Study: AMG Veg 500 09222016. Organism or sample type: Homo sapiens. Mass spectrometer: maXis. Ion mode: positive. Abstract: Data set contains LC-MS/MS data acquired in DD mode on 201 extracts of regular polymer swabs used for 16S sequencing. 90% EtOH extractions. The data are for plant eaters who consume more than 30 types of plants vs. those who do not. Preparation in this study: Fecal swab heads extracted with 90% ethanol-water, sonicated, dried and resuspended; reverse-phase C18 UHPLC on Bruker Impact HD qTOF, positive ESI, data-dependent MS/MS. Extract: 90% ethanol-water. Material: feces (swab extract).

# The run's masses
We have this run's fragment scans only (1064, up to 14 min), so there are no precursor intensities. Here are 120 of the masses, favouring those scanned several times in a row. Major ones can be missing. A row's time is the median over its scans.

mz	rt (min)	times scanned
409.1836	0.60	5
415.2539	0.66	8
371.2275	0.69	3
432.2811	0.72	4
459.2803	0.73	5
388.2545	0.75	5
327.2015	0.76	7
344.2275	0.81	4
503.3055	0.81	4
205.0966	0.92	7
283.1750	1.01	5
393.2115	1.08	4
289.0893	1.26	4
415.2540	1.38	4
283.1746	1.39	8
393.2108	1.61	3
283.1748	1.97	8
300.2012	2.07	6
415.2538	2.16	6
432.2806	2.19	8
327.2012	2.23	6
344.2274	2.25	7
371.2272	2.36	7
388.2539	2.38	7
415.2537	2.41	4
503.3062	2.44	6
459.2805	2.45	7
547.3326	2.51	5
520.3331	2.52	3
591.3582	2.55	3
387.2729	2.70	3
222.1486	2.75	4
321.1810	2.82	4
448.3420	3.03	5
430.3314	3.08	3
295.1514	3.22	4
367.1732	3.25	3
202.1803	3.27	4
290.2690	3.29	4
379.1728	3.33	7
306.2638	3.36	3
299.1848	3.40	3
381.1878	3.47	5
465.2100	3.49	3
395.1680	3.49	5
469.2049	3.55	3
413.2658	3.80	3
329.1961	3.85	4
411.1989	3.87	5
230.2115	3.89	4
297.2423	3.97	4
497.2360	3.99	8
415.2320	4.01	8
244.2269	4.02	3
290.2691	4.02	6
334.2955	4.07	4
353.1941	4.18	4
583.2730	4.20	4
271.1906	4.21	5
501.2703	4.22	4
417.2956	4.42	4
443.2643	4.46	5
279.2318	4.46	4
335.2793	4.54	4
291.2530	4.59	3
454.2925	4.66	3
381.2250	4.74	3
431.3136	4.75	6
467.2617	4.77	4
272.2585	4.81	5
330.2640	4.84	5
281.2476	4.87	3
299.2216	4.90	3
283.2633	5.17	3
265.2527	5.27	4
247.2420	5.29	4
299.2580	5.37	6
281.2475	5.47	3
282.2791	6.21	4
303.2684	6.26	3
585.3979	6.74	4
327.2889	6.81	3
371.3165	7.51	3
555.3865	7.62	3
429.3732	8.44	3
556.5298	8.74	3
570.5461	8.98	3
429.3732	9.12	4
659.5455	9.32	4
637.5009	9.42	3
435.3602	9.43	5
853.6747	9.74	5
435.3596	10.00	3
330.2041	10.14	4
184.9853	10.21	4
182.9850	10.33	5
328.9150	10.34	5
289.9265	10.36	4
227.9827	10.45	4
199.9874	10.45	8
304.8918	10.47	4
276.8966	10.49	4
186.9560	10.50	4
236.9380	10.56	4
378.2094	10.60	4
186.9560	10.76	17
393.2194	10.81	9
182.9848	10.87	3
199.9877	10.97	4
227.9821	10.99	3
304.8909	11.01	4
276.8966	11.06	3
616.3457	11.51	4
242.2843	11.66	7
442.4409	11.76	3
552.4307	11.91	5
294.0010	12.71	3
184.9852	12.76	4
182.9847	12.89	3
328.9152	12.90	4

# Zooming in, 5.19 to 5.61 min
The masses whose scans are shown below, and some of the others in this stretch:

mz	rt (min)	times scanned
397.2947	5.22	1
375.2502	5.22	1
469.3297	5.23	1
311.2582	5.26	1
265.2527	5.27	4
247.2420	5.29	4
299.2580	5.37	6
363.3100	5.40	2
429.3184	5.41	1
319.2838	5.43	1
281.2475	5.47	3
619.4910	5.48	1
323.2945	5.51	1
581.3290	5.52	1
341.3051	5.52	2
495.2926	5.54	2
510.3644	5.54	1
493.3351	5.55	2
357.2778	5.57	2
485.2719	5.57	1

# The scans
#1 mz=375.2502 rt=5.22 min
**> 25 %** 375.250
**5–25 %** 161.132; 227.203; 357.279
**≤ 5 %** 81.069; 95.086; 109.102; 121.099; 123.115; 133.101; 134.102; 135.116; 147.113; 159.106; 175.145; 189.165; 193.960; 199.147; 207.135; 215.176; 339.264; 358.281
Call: Tentative composition C21H36NaO4+. Confidence 0.53.
Peaks: 81.069: C6H9+ | 95.086: C7H11+ | 133.101: C10H13+ | 135.116: C10H15+ | 161.132: C12H17+ | 199.147: C15H19+ | 207.135: C11H20NaO2+ | 375.250: C21H36NaO4+ (precursor)

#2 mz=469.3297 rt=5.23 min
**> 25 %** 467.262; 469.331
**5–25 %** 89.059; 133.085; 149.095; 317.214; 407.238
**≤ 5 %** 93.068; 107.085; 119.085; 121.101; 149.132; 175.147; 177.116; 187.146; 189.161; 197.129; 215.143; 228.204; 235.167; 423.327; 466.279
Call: Small ions: 149.132 C11H17+, 149.095 C10H13O+, 133.085 C6H13O3+, 121.101 C9H13+, 119.085 C9H11+, 107.085 C8H11+, 89.059 C4H9O2+.

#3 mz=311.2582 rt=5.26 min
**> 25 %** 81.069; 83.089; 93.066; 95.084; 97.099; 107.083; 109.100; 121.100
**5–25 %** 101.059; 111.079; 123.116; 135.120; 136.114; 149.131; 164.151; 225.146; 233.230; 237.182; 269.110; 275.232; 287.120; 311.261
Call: Ion formula C19H35O3+; adduct and structure open. This scan alone may not settle the call. Confidence 0.98.
Peaks: 81.069: C6H9+ | 95.084: C7H11+ | 101.059: C5H9O2+ | 109.100: C8H13+ | 111.079: C7H11O+ | 123.116: C9H15+ | 149.131: C11H17+

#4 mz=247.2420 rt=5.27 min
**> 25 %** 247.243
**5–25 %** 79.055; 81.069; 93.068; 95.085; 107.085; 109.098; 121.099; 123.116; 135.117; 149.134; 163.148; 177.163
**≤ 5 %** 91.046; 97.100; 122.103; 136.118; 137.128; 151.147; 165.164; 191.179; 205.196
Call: Precursor loses C4H8 to 191.179. Small ions: 163.148 C12H19+, 151.147 C11H19+, 135.117 C10H15+, 123.116 C9H15+, 107.085 C8H11+, 95.085 C7H11+.

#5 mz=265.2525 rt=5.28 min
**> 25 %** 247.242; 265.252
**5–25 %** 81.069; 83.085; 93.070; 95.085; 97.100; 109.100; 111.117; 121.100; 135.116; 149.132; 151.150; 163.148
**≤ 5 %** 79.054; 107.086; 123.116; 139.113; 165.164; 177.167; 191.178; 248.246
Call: Ion formula C18H33O+; adduct and structure open. Confidence 1.00.
Peaks: 79.054: C6H7+ | 81.069: C6H9+ | 83.085: C6H11+ | 93.070: C7H9+ | 95.085: C7H11+ | 107.086: C8H11+ | 109.100: C8H13+ | 111.117: C8H15+ | 121.100: C9H13+ | 123.116: C9H15+ | 135.116: C10H15+ | 149.132: C11H17+ | 163.148: C12H19+ | 165.164: C12H21+ | 191.178: C14H23+ (loss of C4H10O) | 265.252: C18H33O+ (precursor)

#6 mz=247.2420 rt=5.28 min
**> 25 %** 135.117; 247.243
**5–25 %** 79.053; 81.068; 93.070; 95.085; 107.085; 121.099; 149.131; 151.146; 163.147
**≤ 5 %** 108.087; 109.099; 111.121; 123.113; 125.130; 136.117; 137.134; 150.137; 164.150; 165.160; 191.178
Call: Precursor loses C4H8 to 191.178. Small ions: 163.147 C12H19+, 149.131 C11H17+, 107.085 C8H11+, 95.085 C7H11+, 79.053 C6H7+.

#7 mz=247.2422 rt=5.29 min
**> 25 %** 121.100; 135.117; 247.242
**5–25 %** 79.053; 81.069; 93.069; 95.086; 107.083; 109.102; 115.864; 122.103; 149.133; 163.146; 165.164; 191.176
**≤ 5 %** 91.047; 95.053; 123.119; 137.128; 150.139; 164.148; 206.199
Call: Tentative composition C18H31+. This scan alone may not settle the call.

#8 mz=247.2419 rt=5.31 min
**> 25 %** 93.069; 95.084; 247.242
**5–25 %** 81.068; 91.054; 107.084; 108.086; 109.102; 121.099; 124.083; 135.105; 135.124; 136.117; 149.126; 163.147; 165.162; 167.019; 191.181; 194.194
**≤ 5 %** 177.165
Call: Tentative composition C18H31+.

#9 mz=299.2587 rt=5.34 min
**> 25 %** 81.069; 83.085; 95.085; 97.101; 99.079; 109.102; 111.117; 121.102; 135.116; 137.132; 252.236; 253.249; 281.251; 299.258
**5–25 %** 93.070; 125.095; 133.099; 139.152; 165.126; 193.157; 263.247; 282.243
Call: Ion formula C18H35O3+; adduct and structure open.

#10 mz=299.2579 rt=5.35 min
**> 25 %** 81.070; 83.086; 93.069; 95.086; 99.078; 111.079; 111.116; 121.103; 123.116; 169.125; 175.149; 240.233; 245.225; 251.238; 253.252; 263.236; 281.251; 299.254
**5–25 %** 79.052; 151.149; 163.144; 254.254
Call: Precursor loses 2 H2O to 263.236, CH2O2 to 253.252, 3 H2O to 245.225. Small ions: 123.116 C9H15+, 111.116 C8H15+, 95.086 C7H11+, 93.069 C7H9+, 83.086 C6H11+, 81.070 C6H9+.

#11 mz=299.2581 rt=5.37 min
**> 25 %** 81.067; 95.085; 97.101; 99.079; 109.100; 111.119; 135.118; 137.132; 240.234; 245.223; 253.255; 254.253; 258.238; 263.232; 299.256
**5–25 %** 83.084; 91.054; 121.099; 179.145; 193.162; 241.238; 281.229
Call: Ion formula C18H35O3+; adduct and structure open. Much of the strong signal is not assigned to this ion.

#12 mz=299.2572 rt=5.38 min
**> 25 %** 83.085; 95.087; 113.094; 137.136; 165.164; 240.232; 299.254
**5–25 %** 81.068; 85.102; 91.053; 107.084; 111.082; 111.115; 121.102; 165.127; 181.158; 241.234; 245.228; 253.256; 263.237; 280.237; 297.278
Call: Small ions: 91.053 C7H7+, 83.085 C6H11+.

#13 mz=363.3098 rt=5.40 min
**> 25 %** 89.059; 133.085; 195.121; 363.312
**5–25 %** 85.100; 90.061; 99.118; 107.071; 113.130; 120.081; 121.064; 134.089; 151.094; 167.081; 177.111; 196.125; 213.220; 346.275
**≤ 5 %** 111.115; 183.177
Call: [M+H]+ of C20H42O5; a weak lead is 3,6,9,12-Tetraoxatetracosan-1-ol, CCCCCCCCCCCCOCCOCCOCCOCCO or something close to it. Confidence 0.56. Class: Organooxygen compounds.
Peaks: 85.100: C6H13+ | 107.071: C4H11O3+ | 121.064: C8H9O+ | 195.121: C8H19O5+ | 213.220: C14H29O+
Chance of each structure for C20H42O5 [M+H]+: 3,6,9,12-Tetraoxatetracosan-1-ol, CCCCCCCCCCCCOCCOCCOCCOCCO: 0.40 | other: 0.60

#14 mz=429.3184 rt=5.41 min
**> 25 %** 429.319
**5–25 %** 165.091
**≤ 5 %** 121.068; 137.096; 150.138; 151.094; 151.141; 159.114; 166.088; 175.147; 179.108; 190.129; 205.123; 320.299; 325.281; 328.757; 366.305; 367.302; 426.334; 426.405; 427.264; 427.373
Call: Tentative composition C22H46NaO6+. This ion alone may not settle the call.

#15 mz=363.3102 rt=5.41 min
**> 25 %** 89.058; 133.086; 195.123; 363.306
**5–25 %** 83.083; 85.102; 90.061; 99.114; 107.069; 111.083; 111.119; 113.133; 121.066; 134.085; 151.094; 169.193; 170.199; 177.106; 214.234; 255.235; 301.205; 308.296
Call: Ion formula C20H43O5+; adduct and structure open.

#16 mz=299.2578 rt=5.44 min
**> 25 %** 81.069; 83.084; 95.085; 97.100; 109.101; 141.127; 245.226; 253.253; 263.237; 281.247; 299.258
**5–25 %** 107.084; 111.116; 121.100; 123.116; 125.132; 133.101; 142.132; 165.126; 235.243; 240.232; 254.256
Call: C18H35O3+; most likely C18H34O3 as [M+H]+. No structure assigned. Confidence 0.88. Class: Fatty Acyls.
Peaks: 81.069: C6H9+ | 83.084: C6H11+ | 95.085: C7H11+ | 97.100: C7H13+ | 107.084: C8H11+ | 109.101: C8H13+ | 111.116: C8H15+ | 121.100: C9H13+ | 123.116: C9H15+ | 125.132: C9H17+ | 133.101: C10H13+ | 141.127: C9H17O+ | 245.226: C18H29+ (loss of 3 H2O) | 263.237: C18H31O+ (loss of 2 H2O) | 281.247: C18H33O2+ (loss of H2O) | 299.258: C18H35O3+ (precursor)
Chance of each structure for C18H34O3 [M+H]+: 10-Oxooctadecanoic acid, CCCCCCCCC(=O)CCCCCCCCC(=O)O: 0.26 | FA 18:1+1O, CCCCCCCCC1OC1CCCCCCCC(=O)O: 0.05 | other: 0.69

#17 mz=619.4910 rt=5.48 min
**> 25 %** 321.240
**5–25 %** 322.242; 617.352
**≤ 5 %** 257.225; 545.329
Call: Tentative composition C36H68NaO6+. Confidence 0.82.
Peaks: 257.225: C19H29+

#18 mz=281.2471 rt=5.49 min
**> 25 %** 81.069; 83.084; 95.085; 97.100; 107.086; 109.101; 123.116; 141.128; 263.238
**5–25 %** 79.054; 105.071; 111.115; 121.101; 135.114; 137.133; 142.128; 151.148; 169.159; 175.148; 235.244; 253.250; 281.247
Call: Ion formula C18H33O2+; adduct and structure open. This scan alone may not settle the call. Confidence 0.97.
Peaks: 79.054: C6H7+ | 81.069: C6H9+ | 95.085: C7H11+ | 97.100: C7H13+ | 107.086: C8H11+ | 109.101: C8H13+ | 121.101: C9H13+ | 123.116: C9H15+ | 137.133: C10H17+ | 151.148: C11H19+ | 281.247: C18H33O2+ (precursor)

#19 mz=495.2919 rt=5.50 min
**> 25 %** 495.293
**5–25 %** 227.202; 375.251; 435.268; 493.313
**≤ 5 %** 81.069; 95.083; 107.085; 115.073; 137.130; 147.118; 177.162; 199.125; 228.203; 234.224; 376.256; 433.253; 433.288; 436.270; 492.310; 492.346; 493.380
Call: Tentative composition C25H44NaO8+. This scan alone may not settle the call.

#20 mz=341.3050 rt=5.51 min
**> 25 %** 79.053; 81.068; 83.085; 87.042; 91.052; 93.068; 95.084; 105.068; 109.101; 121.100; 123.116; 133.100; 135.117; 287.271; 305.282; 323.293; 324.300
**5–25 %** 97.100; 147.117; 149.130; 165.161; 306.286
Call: Ion formula C21H41O3+; adduct and structure open. This scan alone may not settle the call. Confidence 0.97.
Peaks: 83.085: C6H11+ | 95.084: C7H11+ | 97.100: C7H13+ | 109.101: C8H13+ | 121.100: C9H13+ | 123.116: C9H15+ | 133.100: C10H13+ | 135.117: C10H15+ | 147.117: C11H15+ | 305.282: C21H37O+ (loss of 2 H2O) | 323.293: C21H39O2+ (loss of H2O)
Chance of each structure for C21H40O3 [M+H]+: 11-[3-(2-hydroxyoctyl)oxiran-2-yl]undecan-2-one, CCCCCCC(O)CC1OC1CCCCCCCCCC(C)=O: 0.06 | CCCCCC(O)CCC1C2CC(CO2)C1CCCCCCCO: 0.05 | other: 0.89

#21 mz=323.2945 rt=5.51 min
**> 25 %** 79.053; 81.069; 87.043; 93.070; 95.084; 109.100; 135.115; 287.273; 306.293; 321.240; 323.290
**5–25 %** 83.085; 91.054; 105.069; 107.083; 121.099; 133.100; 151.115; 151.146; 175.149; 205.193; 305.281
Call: Precursor loses 2 H2O to 287.273. Small ions: 109.100 C8H13+, 105.069 C8H9+, 95.084 C7H11+, 93.070 C7H9+, 91.054 C7H7+, 87.043 C4H7O2+, 83.085 C6H11+, 81.069 C6H9+, 79.053 C6H7+.

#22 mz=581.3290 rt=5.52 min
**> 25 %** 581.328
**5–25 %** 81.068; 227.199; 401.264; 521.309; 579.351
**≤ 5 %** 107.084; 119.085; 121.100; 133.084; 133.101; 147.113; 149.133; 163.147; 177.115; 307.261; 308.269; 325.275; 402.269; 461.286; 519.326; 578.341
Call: Tentative composition C29H50NaO10+. Confidence 0.53.
Peaks: 107.084: C8H11+ | 119.085: C9H11+ | 133.101: C10H13+ | 163.147: C12H19+ | 227.199: C14H27O2+ | 401.264: C23H38NaO4+ | 519.326: C28H48NaO7+ (loss of CH2O3) | 581.328: C29H50NaO10+ (precursor)

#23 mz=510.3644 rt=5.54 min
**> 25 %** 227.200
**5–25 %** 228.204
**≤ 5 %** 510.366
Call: C25H52NO9+; most likely C25H48O9 as [M+NH4]+. No structure assigned. Confidence 0.79.
Peaks: 227.200: C14H27O2+ | 510.366: C25H52NO9+ (precursor)
Chance of each structure for C25H48O9 [M+NH4]+: CCCCCCCCCCCC(=O)OCCOCCOCCOCCOCCOCCC(=O)O: 0.47 | CCCCCCCCCCCC(=O)OCCOCCOCCOCCOCCOCC(=O)OC: 0.17 | other: 0.36

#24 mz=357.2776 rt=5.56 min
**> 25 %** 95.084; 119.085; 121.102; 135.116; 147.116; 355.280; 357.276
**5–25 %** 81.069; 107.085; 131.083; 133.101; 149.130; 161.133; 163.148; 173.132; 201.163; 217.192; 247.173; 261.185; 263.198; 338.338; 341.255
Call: Ion formula C24H37O2+; adduct and structure open.

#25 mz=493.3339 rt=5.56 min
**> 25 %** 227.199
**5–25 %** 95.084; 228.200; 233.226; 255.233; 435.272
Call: C25H49O9+; most likely C25H48O9 as [M+H]+. No structure assigned. Confidence 0.86.
Peaks: 95.084: C7H11+ | 227.199: C14H27O2+ | 233.226: C17H29+
Chance of each structure for C25H48O9 [M+H]+: CCCCCCCCCCCC(=O)OCCOCCOCCOCCOCCOCCC(=O)O: 0.34 | CCCCCCCCCCCC(=O)OCCOCCOCCOCCOCCOCC(=O)OC: 0.15 | other: 0.51

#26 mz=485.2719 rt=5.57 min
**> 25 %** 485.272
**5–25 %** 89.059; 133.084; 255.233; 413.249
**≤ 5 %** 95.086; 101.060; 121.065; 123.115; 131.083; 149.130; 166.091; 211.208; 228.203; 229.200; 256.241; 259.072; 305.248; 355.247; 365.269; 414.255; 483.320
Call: Small ions: 101.060 C5H9O2+, 89.059 C4H9O2+.

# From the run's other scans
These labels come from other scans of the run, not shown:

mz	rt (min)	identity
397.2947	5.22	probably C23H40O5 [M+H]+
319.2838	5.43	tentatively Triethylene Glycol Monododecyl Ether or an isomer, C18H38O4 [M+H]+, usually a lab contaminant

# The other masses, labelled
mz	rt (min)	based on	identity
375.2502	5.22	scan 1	tentatively C21H36NaO4+
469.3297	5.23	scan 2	unknown
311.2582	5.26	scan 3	probably C19H35O3+
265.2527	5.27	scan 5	C18H33O+
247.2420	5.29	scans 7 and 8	tentatively C18H31+
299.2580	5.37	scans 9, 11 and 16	probably C18H34O3 [M+H]+
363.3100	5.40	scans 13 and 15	tentatively 3,6,9,12-Tetraoxatetracosan-1-ol or an isomer, C20H42O5 [M+H]+, usually a lab contaminant
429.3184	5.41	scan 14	tentatively C22H46NaO6+
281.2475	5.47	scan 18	probably C18H33O2+
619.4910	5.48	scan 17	tentatively C36H68NaO6+
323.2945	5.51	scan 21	unknown
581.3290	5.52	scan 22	tentatively C29H50NaO10+
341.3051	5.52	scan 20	probably C21H41O3+
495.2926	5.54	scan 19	tentatively C25H44NaO8+
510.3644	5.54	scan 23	probably C25H48O9 [M+NH4]+
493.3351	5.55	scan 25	probably C25H48O9 [M+H]+
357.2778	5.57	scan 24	probably C24H37O2+
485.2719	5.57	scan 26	unknown